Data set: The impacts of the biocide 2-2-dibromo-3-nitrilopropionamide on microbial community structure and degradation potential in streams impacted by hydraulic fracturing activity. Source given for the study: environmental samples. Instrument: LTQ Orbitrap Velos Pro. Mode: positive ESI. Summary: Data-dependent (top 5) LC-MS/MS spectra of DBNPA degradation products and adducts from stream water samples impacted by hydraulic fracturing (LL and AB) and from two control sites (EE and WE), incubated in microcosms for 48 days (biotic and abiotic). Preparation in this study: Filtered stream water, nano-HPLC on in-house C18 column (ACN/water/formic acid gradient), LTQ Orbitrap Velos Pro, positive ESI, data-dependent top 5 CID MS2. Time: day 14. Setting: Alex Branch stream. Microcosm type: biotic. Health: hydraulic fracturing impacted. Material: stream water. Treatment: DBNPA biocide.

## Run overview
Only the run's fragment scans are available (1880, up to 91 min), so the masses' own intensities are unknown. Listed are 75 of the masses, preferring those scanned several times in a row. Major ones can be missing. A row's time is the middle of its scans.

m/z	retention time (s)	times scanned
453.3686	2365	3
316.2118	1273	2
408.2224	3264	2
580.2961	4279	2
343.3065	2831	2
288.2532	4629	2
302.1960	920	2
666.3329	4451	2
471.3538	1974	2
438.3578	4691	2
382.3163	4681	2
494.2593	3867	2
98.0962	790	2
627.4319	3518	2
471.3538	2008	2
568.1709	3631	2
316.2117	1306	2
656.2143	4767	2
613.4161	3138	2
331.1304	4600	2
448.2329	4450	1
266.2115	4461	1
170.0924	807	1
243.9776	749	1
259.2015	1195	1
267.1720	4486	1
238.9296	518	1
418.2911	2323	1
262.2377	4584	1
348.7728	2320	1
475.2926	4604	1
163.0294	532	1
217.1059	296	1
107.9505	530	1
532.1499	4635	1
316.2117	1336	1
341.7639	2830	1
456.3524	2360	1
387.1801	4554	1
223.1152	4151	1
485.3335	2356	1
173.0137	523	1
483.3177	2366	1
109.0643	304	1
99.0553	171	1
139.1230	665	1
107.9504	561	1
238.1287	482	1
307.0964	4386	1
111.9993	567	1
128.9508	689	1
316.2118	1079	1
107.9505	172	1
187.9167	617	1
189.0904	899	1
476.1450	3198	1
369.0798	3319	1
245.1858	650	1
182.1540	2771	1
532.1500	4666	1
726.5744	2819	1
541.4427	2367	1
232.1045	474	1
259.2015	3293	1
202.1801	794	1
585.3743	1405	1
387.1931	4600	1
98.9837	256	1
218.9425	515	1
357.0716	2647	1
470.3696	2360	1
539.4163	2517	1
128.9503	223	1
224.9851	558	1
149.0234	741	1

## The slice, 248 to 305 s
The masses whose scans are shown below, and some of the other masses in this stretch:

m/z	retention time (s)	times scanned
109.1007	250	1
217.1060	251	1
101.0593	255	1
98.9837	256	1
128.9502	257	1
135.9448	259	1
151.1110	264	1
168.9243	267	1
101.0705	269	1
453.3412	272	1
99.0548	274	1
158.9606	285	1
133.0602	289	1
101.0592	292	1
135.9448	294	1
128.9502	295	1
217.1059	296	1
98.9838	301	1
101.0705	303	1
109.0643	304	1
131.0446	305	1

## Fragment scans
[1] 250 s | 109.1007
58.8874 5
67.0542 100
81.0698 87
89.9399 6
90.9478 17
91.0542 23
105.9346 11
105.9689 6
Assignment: The ion is C8H13+.
Fragment ions:
- 81.0698 C6H9+ loss of C2H4
- 67.0542 C5H7+ loss of C3H6

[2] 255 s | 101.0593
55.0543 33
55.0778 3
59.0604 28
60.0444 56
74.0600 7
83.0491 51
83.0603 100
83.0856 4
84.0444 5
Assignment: Likely formula C5H8O2 ([M+H]+, ion C5H9O2+). Some main peaks are unassigned, so the spectrum may be mixed.

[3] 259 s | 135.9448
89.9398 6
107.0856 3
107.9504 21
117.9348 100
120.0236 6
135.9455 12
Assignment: Reads as inorganic or metal-containing ion.

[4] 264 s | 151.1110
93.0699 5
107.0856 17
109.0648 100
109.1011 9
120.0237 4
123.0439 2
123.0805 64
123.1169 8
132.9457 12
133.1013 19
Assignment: The ion is C10H15O+.
Fragment ions:
- 133.1013 C10H13+ loss of H2O
- 123.1169 C9H15+ loss of CO
- 123.0805 C8H11O+ loss of C2H4
- 109.1011 C8H13+ loss of C2H2O
- 109.0648 C7H9O+ loss of C3H6
- 107.0856 C8H11+ loss of C2H4O
- 93.0699 C7H9+ loss of C3H6O

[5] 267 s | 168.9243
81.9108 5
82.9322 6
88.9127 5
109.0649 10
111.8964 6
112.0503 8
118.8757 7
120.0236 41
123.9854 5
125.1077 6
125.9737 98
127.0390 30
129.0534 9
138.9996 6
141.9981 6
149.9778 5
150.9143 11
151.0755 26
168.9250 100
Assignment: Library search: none. No formula scored well. Precursor loses H2O to 150.9143.

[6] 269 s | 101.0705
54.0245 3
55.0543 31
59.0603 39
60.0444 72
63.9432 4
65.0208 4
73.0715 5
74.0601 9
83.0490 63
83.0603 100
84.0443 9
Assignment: Tentative composition C4H9N2O+.
Fragment ions:
- 84.0443 C4H6NO+ loss of NH3
- 83.0603 C4H7N2+ loss of H2O
- 74.0601 C3H8NO+ loss of HCN
- 60.0444 C2H6NO+ loss of C2H3N
- 59.0603 C2H7N2+ loss of C2H2O

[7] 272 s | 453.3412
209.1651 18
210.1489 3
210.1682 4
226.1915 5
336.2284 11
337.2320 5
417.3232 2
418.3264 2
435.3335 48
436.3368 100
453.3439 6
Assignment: The ion is C24H45N4O4+.

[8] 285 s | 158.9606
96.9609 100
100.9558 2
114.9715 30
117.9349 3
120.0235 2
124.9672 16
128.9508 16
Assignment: Reads as inorganic or metal-containing ion.

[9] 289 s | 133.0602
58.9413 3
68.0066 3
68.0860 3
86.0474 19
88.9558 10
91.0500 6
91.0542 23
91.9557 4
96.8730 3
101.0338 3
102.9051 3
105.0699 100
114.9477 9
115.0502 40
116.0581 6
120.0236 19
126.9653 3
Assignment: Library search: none. No formula scored well. Precursor loses H2O to 115.0502.

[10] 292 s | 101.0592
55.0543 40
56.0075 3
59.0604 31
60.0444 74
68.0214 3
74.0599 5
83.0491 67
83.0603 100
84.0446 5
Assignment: Likely formula C5H8O2 ([M+H]+, ion C5H9O2+). Some main peaks are unassigned, so the spectrum may be mixed.

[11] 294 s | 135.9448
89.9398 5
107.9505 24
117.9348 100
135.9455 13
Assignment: Reads as inorganic or metal-containing ion.

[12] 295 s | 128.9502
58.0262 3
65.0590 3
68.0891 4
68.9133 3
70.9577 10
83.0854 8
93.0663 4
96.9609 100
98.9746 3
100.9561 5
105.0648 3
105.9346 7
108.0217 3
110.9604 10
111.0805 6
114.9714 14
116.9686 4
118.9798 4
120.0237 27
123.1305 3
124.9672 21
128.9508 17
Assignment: Reads as inorganic or metal-containing ion.

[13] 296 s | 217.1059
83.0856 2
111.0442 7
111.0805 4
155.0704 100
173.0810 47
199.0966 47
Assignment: Tentative composition C10H17O5+. The call may need more than this one scan.
Fragment ions:
- 199.0966 C10H15O4+ loss of H2O
- 173.0810 C8H13O4+ loss of C2H4O
- 155.0704 C8H11O3+ loss of C2H6O2
- 111.0805 C7H11O+
- 111.0442 C6H7O2+
Ranked candidates:
- 0.27 Lactone G (AA-DEG), O=C1CCCCC(=O)OCCOCCO1 as [M+H]+
- 0.07 bis(2-hydroxyethyl) hexanedioate, O=C(CCCCC(=O)OCCO)OCCO as [M+H-H2O]+
- 0.07 6-[2-(2-hydroxyethoxy)ethoxy]-6-oxohexanoic acid, O=C(O)CCCCC(=O)OCCOCCO as [M+H-H2O]+
- 0.59 none of these

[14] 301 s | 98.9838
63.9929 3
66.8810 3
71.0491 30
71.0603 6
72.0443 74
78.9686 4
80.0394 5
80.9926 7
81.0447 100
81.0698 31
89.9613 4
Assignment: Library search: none. No formula scored well.

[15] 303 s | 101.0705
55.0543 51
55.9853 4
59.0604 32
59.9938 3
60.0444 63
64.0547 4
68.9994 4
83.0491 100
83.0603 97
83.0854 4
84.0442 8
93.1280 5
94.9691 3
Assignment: Tentative composition C4H9N2O+.
Fragment ions:
- 84.0442 C4H6NO+ loss of NH3
- 83.0603 C4H7N2+ loss of H2O
- 60.0444 C2H6NO+ loss of C2H3N
- 59.0604 C2H7N2+ loss of C2H2O

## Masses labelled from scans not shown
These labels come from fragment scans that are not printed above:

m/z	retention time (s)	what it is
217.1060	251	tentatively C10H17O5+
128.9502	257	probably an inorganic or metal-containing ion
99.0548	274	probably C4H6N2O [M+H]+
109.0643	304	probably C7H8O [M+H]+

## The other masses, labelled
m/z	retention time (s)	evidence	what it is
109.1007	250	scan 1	C8H13+
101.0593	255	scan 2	probably C5H8O2 [M+H]+ (the spectrum may be mixed)
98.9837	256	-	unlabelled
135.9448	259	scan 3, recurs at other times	probably an inorganic or metal-containing ion (perhaps background, or a peak's tail)
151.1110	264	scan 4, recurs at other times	C10H15O+ (perhaps background, or a peak's tail)
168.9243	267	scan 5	unlabelled
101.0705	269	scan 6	tentatively C4H9N2O+
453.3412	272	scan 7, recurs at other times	probably C24H45N4O4+ (perhaps background, or a peak's tail)
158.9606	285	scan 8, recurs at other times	probably an inorganic or metal-containing ion (perhaps background, or a peak's tail)
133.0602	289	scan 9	unlabelled
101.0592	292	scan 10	probably C5H8O2 [M+H]+ (the spectrum may be mixed)
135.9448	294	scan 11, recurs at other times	probably an inorganic or metal-containing ion (perhaps background, or a peak's tail)
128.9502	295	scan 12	probably an inorganic or metal-containing ion
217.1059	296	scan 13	tentatively C10H17O5+
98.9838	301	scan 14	unlabelled
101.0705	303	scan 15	tentatively C4H9N2O+
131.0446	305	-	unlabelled